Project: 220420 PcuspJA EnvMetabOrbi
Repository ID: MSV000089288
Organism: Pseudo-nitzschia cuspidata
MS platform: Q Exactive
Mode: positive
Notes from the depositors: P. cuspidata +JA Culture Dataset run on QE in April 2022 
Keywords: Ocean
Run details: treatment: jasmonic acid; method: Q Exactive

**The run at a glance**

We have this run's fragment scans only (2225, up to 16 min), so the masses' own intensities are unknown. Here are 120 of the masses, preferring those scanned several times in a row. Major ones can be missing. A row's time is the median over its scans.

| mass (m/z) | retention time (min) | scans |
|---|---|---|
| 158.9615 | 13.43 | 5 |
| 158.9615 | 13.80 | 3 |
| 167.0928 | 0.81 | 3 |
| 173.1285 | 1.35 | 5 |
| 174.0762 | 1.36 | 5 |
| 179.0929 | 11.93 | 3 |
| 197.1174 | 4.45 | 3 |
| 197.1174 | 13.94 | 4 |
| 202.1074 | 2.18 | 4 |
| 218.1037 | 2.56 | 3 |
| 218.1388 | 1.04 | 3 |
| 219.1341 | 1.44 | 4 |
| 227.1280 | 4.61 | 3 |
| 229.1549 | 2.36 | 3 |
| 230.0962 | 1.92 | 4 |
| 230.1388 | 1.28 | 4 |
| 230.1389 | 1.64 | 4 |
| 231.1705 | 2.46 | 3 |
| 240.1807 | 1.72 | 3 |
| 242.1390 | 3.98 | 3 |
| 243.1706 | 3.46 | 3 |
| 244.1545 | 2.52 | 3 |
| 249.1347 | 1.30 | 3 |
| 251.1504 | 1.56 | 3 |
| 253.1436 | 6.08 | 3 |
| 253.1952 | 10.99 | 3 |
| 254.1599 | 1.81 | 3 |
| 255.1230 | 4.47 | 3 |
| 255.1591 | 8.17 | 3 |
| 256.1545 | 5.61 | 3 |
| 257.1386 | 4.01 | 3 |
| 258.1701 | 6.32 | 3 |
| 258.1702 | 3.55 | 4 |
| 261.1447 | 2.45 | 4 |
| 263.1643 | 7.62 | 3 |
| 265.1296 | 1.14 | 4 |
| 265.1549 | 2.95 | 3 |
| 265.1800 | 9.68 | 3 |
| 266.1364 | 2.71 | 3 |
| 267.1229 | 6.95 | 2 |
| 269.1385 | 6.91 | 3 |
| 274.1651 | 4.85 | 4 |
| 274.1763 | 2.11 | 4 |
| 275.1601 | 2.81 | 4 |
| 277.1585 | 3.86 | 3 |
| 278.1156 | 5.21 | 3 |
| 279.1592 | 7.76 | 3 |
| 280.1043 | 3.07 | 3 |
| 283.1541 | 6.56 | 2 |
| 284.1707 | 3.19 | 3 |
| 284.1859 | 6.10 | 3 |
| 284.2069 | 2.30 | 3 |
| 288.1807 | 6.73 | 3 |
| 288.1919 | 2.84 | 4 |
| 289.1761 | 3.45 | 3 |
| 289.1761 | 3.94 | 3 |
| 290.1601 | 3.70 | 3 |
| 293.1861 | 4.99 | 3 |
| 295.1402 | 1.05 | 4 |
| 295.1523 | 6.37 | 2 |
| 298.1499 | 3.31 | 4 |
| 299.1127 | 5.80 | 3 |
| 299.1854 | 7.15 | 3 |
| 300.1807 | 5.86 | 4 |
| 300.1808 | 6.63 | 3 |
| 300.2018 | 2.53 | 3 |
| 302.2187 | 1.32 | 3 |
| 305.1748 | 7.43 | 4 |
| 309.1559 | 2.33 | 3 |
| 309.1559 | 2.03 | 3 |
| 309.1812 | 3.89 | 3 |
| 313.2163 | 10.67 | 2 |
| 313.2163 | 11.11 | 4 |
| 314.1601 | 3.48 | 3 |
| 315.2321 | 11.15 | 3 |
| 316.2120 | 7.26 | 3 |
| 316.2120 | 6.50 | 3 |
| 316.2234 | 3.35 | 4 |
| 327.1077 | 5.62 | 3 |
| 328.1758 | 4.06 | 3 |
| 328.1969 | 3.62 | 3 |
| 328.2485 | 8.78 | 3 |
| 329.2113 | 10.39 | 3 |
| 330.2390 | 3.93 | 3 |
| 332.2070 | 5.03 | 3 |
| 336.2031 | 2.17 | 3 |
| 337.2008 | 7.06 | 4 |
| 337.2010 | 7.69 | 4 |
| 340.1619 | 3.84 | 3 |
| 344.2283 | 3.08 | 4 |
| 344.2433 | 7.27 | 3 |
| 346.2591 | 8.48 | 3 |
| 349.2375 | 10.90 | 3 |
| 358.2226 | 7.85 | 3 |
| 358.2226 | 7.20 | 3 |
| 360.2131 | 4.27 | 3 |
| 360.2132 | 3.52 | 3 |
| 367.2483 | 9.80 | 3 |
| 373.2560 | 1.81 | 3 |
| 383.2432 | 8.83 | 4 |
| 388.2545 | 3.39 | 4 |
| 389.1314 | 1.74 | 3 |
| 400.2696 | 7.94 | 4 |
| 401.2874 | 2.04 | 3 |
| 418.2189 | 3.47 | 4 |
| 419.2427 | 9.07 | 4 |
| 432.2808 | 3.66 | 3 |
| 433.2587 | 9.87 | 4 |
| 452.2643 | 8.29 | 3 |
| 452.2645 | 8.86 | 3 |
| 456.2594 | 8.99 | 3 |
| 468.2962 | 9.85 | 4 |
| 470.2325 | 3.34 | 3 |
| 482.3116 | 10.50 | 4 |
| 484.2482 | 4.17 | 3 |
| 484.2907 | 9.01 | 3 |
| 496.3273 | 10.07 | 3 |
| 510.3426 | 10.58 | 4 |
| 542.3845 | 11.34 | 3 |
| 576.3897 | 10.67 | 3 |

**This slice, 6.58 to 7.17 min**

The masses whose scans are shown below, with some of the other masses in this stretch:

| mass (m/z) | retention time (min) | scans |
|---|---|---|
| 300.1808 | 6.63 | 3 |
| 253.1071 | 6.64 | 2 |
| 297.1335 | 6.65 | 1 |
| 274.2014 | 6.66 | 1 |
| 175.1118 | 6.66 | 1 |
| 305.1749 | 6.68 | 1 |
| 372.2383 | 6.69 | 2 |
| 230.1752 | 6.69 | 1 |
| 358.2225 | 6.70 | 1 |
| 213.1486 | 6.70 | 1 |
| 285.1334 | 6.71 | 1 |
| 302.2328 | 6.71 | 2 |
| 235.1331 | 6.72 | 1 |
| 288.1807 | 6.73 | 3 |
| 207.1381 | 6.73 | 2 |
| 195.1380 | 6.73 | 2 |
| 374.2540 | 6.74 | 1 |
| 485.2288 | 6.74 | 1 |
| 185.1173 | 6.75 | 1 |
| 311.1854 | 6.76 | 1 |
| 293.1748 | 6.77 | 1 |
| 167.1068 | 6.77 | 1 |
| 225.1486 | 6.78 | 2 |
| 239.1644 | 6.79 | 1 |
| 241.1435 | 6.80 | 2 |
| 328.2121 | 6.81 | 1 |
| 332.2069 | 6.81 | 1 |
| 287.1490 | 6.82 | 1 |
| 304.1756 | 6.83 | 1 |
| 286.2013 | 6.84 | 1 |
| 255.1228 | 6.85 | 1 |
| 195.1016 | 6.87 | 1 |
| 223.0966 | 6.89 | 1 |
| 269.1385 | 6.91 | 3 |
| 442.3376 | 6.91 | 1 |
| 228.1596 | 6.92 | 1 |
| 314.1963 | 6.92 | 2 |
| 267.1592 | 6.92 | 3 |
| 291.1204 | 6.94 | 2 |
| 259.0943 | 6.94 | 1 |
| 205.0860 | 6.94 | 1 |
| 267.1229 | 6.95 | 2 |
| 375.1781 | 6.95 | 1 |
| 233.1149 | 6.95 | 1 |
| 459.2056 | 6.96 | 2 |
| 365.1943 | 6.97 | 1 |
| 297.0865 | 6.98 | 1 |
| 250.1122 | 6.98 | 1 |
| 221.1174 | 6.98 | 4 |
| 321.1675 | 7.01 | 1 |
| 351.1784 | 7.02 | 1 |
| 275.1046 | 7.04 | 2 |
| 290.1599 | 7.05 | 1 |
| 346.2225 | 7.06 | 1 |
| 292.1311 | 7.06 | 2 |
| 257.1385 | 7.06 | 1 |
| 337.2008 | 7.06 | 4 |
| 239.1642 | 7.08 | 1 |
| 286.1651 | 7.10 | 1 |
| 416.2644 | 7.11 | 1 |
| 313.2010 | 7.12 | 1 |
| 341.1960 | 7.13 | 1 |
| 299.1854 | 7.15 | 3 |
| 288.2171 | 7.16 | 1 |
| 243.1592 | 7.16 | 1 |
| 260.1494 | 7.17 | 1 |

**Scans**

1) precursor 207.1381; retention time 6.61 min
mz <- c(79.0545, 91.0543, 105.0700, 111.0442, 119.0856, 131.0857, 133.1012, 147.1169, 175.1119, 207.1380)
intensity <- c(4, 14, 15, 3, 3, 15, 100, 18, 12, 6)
Ion formula C13H19O2+; adduct and structure open.
Peak assignments:
207.1380: C13H19O2+ (precursor)
175.1119: C12H15O+
147.1169: C11H15+
105.0700: C8H9+
91.0543: C7H7+
79.0545: C6H7+

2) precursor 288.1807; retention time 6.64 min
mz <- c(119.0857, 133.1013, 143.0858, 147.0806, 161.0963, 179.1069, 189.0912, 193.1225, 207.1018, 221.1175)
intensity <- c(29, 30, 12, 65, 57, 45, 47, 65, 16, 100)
C14H26NO5+; most likely C14H22O5 as [M+NH4]+. No structure assigned.
Peak assignments:
221.1175: C13H17O3+
207.1018: C12H15O3+
193.1225: C12H17O2+
189.0912: C12H13O2+
179.1069: C11H15O2+
161.0963: C11H13O+
147.0806: C10H11O+
143.0858: C11H11+
119.0857: C9H11+

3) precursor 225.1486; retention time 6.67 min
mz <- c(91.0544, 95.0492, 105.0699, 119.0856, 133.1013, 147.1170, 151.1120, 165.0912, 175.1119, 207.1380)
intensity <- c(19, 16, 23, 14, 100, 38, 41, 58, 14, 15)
C13H21O3+; most likely C13H20O3 as [M+H]+. No structure assigned.
Chance of each structure for C13H20O3 [M+H]+:
Methyl jasmonate, CCC=CCC1C(=O)CCC1CC(=O)OC, p=0.22
other, p=0.78
Peak assignments:
207.1380: C13H19O2+
175.1119: C12H15O+
165.0912: C10H13O2+
151.1120: C10H15O+
147.1170: C11H15+
119.0856: C9H11+
105.0699: C8H9+
95.0492: C6H7O+
91.0544: C7H7+

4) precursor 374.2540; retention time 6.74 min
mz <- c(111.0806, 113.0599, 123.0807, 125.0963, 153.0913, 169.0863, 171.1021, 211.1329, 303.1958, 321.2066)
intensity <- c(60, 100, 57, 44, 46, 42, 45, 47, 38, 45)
C19H36NO6+; most likely C19H32O6 as [M+NH4]+. No structure assigned.
Peak assignments:
321.2066: C19H29O4+
303.1958: C19H27O3+
211.1329: C12H19O3+
171.1021: C9H15O3+
169.0863: C9H13O3+
153.0913: C9H13O2+
125.0963: C8H13O+
113.0599: C6H9O2+
111.0806: C7H11O+

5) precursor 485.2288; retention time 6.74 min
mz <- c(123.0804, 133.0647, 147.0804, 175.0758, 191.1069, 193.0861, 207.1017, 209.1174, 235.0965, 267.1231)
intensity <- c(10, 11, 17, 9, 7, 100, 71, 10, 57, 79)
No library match. Candidate ion formulas, none certain: C26H33N2O7+ 0.70. The first would be C26H32N2O7 as [M+H]+. If C26H33N2O7+: assigned ions: 267.1231 C14H19O5+, 235.0965 C13H15O4+, 209.1174 C12H17O3+, 207.1017 C12H15O3+, 193.0861 C11H13O3+, 191.1069 C12H15O2+, 175.0758 C11H11O2+, 147.0804 C10H11O+, 133.0647 C9H9O+.

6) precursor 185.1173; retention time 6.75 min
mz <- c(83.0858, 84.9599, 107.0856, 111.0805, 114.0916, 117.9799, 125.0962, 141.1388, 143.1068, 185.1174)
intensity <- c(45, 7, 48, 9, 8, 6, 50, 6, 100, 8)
Ion formula C10H17O3+; adduct and structure open.
Peak assignments:
185.1174: C10H17O3+ (precursor)
143.1068: C8H15O2+
125.0962: C8H13O+
111.0805: C7H11O+
107.0856: C8H11+
83.0858: C6H11+

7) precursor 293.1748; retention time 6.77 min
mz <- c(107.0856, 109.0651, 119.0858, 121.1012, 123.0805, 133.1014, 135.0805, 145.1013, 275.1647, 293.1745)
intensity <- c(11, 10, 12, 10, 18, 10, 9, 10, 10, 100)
Ion formula C17H25O4+; adduct and structure open.
Peak assignments:
293.1745: C17H25O4+ (precursor)
275.1647: C17H23O3+
145.1013: C11H13+
135.0805: C9H11O+
119.0858: C9H11+
109.0651: C7H9O+
107.0856: C8H11+

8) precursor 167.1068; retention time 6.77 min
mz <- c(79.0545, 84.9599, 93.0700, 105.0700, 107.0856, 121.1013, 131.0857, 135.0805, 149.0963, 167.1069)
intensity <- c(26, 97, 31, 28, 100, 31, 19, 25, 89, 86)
Ion formula C10H15O2+; adduct and structure open.
Peak assignments:
167.1069: C10H15O2+ (precursor)
149.0963: C10H13O+
135.0805: C9H11O+
107.0856: C8H11+
105.0700: C8H9+
93.0700: C7H9+
79.0545: C6H7+

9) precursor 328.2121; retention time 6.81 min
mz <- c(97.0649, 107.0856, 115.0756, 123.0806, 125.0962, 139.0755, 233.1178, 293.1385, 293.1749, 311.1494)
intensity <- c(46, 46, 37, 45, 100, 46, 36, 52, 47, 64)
C17H30NO5+; most likely C17H26O5 as [M+NH4]+. No structure assigned.
Peak assignments:
293.1749: C17H25O4+
233.1178: C14H17O3+
139.0755: C8H11O2+
125.0962: C8H13O+
115.0756: C6H11O2+
107.0856: C8H11+
97.0649: C6H9O+

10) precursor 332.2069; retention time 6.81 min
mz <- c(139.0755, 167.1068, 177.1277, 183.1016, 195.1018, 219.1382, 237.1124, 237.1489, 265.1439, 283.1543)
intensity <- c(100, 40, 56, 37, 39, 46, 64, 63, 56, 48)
C16H30NO6+; most likely C16H26O6 as [M+NH4]+. No structure assigned.
Peak assignments:
283.1543: C15H23O5+
265.1439: C15H21O4+
237.1489: C14H21O3+
237.1124: C13H17O4+
219.1382: C14H19O2+
183.1016: C10H15O3+
177.1277: C12H17O+
167.1068: C10H15O2+
139.0755: C8H11O2+

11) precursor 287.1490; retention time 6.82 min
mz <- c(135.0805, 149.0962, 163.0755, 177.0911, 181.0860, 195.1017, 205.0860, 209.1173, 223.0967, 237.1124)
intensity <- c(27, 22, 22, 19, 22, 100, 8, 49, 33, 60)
C14H23O6+; most likely C14H22O6 as [M+H]+. No structure assigned.
Peak assignments:
237.1124: C13H17O4+
223.0967: C12H15O4+
209.1173: C12H17O3+
205.0860: C12H13O3+
195.1017: C11H15O3+
181.0860: C10H13O3+
177.0911: C11H13O2+
149.0962: C10H13O+
135.0805: C9H11O+

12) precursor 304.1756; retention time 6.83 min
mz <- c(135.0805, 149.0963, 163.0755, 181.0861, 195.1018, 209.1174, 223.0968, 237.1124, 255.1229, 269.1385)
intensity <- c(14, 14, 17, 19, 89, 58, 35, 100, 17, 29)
Elutes with scan 11, and the two masses fit one molecule, C14H22O6, as [M+H]+ there and [M+NH4]+ here. The ion is then C14H26NO6+.
Peak assignments:
269.1385: C14H21O5+
255.1229: C13H19O5+
237.1124: C13H17O4+
223.0968: C12H15O4+
209.1174: C12H17O3+
195.1018: C11H15O3+
163.0755: C10H11O2+
149.0963: C10H13O+
135.0805: C9H11O+

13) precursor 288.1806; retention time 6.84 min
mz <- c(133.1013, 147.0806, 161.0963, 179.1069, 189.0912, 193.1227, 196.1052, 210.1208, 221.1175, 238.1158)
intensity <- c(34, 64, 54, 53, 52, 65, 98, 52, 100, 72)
C14H26NO5+; most likely C14H22O5 as [M+NH4]+. No structure assigned. This scan alone may not settle the call.
Peak assignments:
221.1175: C13H17O3+
193.1227: C12H17O2+
189.0912: C12H13O2+
179.1069: C11H15O2+
161.0963: C11H13O+
147.0806: C10H11O+

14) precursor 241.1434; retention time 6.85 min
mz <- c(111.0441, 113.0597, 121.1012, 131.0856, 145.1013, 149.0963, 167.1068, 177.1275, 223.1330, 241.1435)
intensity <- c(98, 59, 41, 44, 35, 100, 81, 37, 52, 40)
C13H21O4+; most likely C13H20O4 as [M+H]+. No structure assigned.
Peak assignments:
241.1435: C13H21O4+ (precursor)
223.1330: C13H19O3+
177.1275: C12H17O+
167.1068: C10H15O2+
149.0963: C10H13O+
145.1013: C11H13+
113.0597: C6H9O2+
111.0441: C6H7O2+

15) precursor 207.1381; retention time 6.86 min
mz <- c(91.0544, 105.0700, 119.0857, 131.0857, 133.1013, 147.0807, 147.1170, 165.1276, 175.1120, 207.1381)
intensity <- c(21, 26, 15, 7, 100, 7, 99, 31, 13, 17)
Ion formula C13H19O2+; adduct and structure open.
Peak assignments:
207.1381: C13H19O2+ (precursor)
175.1120: C12H15O+
165.1276: C11H17O+
147.1170: C11H15+
147.0807: C10H11O+
119.0857: C9H11+
105.0700: C8H9+
91.0544: C7H7+

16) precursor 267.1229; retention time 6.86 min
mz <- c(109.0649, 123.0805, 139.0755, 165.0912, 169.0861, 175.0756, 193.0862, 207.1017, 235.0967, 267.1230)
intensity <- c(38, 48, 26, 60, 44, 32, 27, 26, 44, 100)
Ion formula C14H19O5+; adduct and structure open.
Peak assignments:
267.1230: C14H19O5+ (precursor)
235.0967: C13H15O4+
207.1017: C12H15O3+
193.0862: C11H13O3+
175.0756: C11H11O2+
169.0861: C9H13O3+
165.0912: C10H13O2+
139.0755: C8H11O2+
109.0649: C7H9O+

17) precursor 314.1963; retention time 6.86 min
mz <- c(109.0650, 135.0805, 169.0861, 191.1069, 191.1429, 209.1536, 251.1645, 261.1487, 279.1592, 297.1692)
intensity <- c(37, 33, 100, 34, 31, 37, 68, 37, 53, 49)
C16H28NO5+; most likely C16H24O5 as [M+NH4]+. No structure assigned.
Peak assignments:
297.1692: C16H25O5+
279.1592: C16H23O4+
261.1487: C16H21O3+
251.1645: C15H23O3+
209.1536: C13H21O2+
191.1429: C13H19O+
169.0861: C9H13O3+
135.0805: C9H11O+
109.0650: C7H9O+

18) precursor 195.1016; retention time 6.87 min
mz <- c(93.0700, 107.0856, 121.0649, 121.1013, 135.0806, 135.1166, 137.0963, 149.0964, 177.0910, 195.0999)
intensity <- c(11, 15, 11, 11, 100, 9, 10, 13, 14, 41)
Ion formula C11H15O3+; adduct and structure open.
Peak assignments:
195.0999: C11H15O3+ (precursor)
177.0910: C11H13O2+
149.0964: C10H13O+
137.0963: C9H13O+
135.0806: C9H11O+
121.0649: C8H9O+
107.0856: C8H11+
93.0700: C7H9+

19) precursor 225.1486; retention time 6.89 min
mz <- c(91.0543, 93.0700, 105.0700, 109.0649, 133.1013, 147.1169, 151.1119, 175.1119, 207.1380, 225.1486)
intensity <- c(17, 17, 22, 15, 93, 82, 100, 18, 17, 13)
C13H21O3+; most likely C13H20O3 as [M+H]+. No structure assigned.
Chance of each structure for C13H20O3 [M+H]+:
Methyl jasmonate, CCC=CCC1C(=O)CCC1CC(=O)OC, p=0.22
other, p=0.78
Peak assignments:
225.1486: C13H21O3+ (precursor)
207.1380: C13H19O2+
175.1119: C12H15O+
151.1119: C10H15O+
147.1169: C11H15+
109.0649: C7H9O+
105.0700: C8H9+
93.0700: C7H9+
91.0543: C7H7+

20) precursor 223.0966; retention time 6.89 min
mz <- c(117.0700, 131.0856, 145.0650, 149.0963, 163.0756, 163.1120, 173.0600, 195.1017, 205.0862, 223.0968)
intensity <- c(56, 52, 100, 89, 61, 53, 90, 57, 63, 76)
Ion formula C12H15O4+; adduct and structure open.
Peak assignments:
223.0968: C12H15O4+ (precursor)
205.0862: C12H13O3+
195.1017: C11H15O3+
173.0600: C11H9O2+
163.0756: C10H11O2+
149.0963: C10H13O+
145.0650: C10H9O+
117.0700: C9H9+

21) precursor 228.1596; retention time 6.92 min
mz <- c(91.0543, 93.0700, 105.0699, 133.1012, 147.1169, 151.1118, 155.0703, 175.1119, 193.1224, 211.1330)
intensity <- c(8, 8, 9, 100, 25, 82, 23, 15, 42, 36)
Ion formula C12H22NO3+; adduct and structure open.
Peak assignments:
211.1330: C12H19O3+
193.1224: C12H17O2+
175.1119: C12H15O+
155.0703: C8H11O3+
151.1118: C10H15O+
147.1169: C11H15+
105.0699: C8H9+
93.0700: C7H9+
91.0543: C7H7+

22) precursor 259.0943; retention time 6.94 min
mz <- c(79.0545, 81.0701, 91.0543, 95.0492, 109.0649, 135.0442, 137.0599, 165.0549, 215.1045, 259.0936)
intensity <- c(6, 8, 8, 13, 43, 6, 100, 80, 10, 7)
Ion formula C13H16NaO4+; adduct and structure open. Another ion of the same compound would help confirm this.
Peak assignments:
259.0936: C13H16NaO4+ (precursor)
215.1045: C12H16NaO2+
165.0549: C9H9O3+
137.0599: C8H9O2+
135.0442: C8H7O2+
109.0649: C7H9O+
95.0492: C6H7O+
91.0543: C7H7+
81.0701: C6H9+
79.0545: C6H7+

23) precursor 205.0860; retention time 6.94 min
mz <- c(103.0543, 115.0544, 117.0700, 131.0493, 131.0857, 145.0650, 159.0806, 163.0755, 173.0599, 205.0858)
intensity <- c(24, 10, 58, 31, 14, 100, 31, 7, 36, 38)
Ion formula C12H13O3+; adduct and structure open.
Peak assignments:
205.0858: C12H13O3+ (precursor)
173.0599: C11H9O2+
163.0755: C10H11O2+
159.0806: C11H11O+
145.0650: C10H9O+
131.0493: C9H7O+
117.0700: C9H9+
115.0544: C9H7+
103.0543: C8H7+

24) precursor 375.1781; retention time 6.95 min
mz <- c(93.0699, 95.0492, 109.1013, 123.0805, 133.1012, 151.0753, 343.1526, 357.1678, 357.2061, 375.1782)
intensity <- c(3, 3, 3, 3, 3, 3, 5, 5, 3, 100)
Tentative composition C19H28NaO6+.
Peak assignments:
375.1782: C19H28NaO6+ (precursor)
357.1678: C19H26NaO5+
343.1526: C18H24NaO5+
151.0753: C9H11O2+
109.1013: C8H13+
95.0492: C6H7O+
93.0699: C7H9+

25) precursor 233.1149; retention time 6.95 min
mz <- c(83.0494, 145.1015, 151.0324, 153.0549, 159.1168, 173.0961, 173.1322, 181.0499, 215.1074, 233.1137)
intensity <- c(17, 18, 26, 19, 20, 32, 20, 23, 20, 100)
C12H18NaO3+; most likely C12H18O3 as [M+Na]+. No structure assigned. Another ion of the same compound would help confirm this.
Peak assignments:
233.1137: C12H18NaO3+ (precursor)
173.0961: C12H13O+
159.1168: C12H15+
153.0549: C8H9O3+
145.1015: C11H13+
83.0494: C5H7O+

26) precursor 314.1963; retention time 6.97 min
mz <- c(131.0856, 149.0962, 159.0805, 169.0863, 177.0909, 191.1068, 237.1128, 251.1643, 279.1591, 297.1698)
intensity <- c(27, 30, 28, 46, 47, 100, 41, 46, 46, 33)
Ion formula C16H28NO5+; adduct and structure open.
Peak assignments:
297.1698: C16H25O5+
279.1591: C16H23O4+
251.1643: C15H23O3+
237.1128: C13H17O4+
169.0863: C9H13O3+
159.0805: C11H11O+
149.0962: C10H13O+

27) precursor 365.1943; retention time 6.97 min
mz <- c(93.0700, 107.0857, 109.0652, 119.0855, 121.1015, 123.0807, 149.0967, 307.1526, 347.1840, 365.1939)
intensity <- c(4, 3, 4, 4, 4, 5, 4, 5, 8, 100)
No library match. Candidate ion formulas, none certain: C18H30NaO6+ 0.08. Precursor loses H2O to 347.1840. Low-mass fragments fit 149.0967 C10H13O+, 119.0855 C9H11+, 109.0652 C7H9O+, 107.0857 C8H11+, 93.0700 C7H9+.

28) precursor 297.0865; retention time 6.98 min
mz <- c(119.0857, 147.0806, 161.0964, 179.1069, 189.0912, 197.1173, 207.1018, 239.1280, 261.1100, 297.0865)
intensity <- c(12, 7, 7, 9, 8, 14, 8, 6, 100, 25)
Best formula C13H16ClF3O2 as [M+H]+; not identified further.
Peak assignments:
297.0865: C13H17ClF3O2+ (precursor)
261.1100: C13H16F3O2+
179.1069: C11H15O2+
161.0964: C11H13O+
147.0806: C10H11O+
119.0857: C9H11+

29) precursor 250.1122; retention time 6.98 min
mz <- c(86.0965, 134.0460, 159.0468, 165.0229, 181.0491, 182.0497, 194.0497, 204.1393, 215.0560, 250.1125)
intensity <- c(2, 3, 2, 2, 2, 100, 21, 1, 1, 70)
[M+H]+ of C11H15N5S; best candidate, uncertain: N-(3-methylbut-2-enyl)-2-methylsulfanyl-7H-purin-6-amine, CSc1nc(NCC=C(C)C)c2[nH]cnc2n1.
Chance of each structure for C11H15N5S [M+H]+:
N-(3-methylbut-2-enyl)-2-methylsulfanyl-7H-purin-6-amine, CSc1nc(NCC=C(C)C)c2[nH]cnc2n1, p=0.60
other, p=0.40
Peak assignments:
250.1125: C11H16N5S+ (precursor)
194.0497: C7H8N5S+
182.0497: C6H8N5S+

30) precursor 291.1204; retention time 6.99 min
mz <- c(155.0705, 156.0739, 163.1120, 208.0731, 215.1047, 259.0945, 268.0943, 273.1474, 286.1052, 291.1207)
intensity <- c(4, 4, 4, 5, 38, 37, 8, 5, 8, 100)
Tentative composition C14H20NaO5+.
Peak assignments:
291.1207: C14H20NaO5+ (precursor)
259.0945: C13H16NaO4+
215.1047: C12H16NaO2+
208.0731: C11H12O4+•
163.1120: C11H15O+
155.0705: C8H11O3+

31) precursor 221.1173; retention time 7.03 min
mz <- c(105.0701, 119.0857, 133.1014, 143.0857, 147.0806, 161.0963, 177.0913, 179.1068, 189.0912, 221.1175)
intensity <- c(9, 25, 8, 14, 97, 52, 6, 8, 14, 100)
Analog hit: Methyl jasmonate | CCC=CCC1C(=O)CCC1CC(=O)OC | [M+H-H2O]+ | delta +13.9793 | +O -H2. That gives C13H17O3+. Most simply CH2 oxidized to a carbonyl, position undetermined. The link is tentative.
Peak assignments:
221.1175: C13H17O3+ (precursor)
189.0912: C12H13O2+
179.1068: C11H15O2+
161.0963: C11H13O+
147.0806: C10H11O+
119.0857: C9H11+
105.0701: C8H9+

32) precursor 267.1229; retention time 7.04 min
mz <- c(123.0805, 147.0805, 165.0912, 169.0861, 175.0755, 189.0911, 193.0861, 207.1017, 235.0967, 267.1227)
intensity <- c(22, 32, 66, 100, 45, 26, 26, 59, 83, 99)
Ion formula C14H19O5+; adduct and structure open.
Peak assignments:
267.1227: C14H19O5+ (precursor)
235.0967: C13H15O4+
207.1017: C12H15O3+
193.0861: C11H13O3+
189.0911: C12H13O2+
175.0755: C11H11O2+
169.0861: C9H13O3+
165.0912: C10H13O2+
147.0805: C10H11O+

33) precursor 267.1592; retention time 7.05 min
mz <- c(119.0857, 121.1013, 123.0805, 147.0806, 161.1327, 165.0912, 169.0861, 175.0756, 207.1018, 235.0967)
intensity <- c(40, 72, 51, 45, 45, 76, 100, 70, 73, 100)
Ion formula C15H23O4+; adduct and structure open.
Peak assignments:
207.1018: C12H15O3+
169.0861: C9H13O3+
165.0912: C10H13O2+
161.1327: C12H17+
147.0806: C10H11O+
119.0857: C9H11+

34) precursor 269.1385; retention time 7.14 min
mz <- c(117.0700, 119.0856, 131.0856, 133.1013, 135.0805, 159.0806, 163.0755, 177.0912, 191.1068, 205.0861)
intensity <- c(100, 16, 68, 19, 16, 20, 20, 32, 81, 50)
Ion formula C14H21O5+; adduct and structure open.
Peak assignments:
205.0861: C12H13O3+
191.1068: C12H15O2+
177.0912: C11H13O2+
163.0755: C10H11O2+
159.0806: C11H11O+
135.0805: C9H11O+
119.0856: C9H11+
117.0700: C9H9+

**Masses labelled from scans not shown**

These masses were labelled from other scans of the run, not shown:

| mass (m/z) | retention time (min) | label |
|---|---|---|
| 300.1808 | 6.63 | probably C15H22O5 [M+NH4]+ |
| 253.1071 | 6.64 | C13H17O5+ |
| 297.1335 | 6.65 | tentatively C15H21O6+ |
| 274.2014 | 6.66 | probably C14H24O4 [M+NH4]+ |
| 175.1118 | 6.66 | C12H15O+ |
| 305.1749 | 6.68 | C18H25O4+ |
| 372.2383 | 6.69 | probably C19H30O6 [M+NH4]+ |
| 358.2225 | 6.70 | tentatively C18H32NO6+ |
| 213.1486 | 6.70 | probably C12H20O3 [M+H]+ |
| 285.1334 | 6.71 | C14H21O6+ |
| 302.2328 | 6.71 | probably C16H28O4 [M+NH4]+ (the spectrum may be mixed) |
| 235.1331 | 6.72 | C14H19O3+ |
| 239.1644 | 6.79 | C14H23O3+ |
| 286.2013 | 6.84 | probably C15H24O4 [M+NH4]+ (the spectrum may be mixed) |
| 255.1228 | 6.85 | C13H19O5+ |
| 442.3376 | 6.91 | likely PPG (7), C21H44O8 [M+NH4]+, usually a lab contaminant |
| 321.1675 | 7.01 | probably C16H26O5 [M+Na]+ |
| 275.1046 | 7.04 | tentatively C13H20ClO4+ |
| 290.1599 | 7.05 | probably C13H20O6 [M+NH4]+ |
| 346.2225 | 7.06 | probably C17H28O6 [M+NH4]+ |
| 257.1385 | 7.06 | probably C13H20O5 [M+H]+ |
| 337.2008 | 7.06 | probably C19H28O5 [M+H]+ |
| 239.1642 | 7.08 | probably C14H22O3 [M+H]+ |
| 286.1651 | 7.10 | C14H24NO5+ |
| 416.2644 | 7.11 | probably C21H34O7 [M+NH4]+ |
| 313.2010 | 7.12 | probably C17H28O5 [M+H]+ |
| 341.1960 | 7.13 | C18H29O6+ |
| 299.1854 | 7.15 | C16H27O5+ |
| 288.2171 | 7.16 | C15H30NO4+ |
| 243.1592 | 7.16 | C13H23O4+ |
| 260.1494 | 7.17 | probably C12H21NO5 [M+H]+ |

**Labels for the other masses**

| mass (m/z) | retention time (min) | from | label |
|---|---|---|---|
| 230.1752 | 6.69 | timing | probably [M+NH4]+ of the molecule that gives 213.1486 (C12H20O3) |
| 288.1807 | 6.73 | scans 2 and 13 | probably C14H22O5 [M+NH4]+ |
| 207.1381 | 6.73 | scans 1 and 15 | C13H19O2+ |
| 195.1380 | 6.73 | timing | probably [M+H-H2O]+ of the molecule that gives 213.1486 (C12H20O3) |
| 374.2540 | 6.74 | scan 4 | probably C19H32O6 [M+NH4]+ |
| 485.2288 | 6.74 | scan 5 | unknown |
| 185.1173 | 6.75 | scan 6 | C10H17O3+ |
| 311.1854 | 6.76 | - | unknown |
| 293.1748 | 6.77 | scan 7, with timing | probably [M+H-H2O]+ of the molecule that gives 328.2121 (C17H26O5) |
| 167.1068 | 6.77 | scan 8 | C10H15O2+ |
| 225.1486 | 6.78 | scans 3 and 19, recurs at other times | probably C13H20O3 [M+H]+ (perhaps background, or a peak's tail) |
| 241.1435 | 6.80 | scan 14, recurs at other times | probably C13H20O4 [M+H]+ (perhaps background, or a peak's tail) |
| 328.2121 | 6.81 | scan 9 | probably C17H26O5 [M+NH4]+ |
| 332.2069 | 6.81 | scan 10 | probably C16H26O6 [M+NH4]+ |
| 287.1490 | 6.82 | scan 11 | probably C14H22O6 [M+H]+ |
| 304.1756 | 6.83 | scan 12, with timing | probably [M+NH4]+ of the molecule that gives 287.1490 (C14H22O6) |
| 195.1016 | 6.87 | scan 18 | C11H15O3+ |
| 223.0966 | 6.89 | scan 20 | C12H15O4+ |
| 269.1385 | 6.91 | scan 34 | C14H21O5+ |
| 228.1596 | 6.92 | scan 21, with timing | probably [M+NH4]+ of the molecule that gives 233.1149 (C12H18O3) |
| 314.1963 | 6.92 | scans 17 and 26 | probably C16H24O5 [M+NH4]+ |
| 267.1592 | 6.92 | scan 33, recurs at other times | C15H23O4+ (perhaps background, or a peak's tail) |
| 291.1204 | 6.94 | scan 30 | tentatively C14H20NaO5+ |
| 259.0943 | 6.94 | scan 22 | probably C13H16NaO4+ |
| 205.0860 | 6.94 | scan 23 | C12H13O3+ |
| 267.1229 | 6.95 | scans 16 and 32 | C14H19O5+ |
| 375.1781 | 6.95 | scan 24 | tentatively C19H28NaO6+ |
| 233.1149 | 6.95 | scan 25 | probably C12H18O3 [M+Na]+ |
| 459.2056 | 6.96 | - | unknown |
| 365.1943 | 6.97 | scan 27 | unknown |
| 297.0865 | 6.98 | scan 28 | probably C13H16ClF3O2 [M+H]+ |
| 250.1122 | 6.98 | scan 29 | tentatively N-(3-methylbut-2-enyl)-2-methylsulfanyl-7H-purin-6-amine, C11H15N5S [M+H]+ |
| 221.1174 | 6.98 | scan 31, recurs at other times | C13H17O3+ (perhaps background, or a peak's tail) |
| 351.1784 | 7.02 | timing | probably [M+Na]+ of the molecule that gives 346.2225 (C17H28O6) |
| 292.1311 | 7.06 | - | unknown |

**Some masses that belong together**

- At 6.70 min, 3 masses probably come from one molecule, C12H20O3: 213.1486 [M+H]+, 230.1752 [M+NH4]+ and 195.1380 [M+H-H2O]+.
- At 6.81 min, 2 masses probably come from one molecule, C17H26O5: 328.2121 [M+NH4]+ and 293.1748 [M+H-H2O]+.
- At 6.82 min, 2 masses probably come from one molecule, C14H22O6: 287.1490 [M+H]+ and 304.1756 [M+NH4]+.
- At 6.95 min, 2 masses probably come from one molecule, C12H18O3: 233.1149 [M+Na]+ and 228.1596 [M+NH4]+.
- At 7.06 min, 2 masses probably come from one molecule, C17H28O6: 346.2225 [M+NH4]+ and 351.1784 [M+Na]+.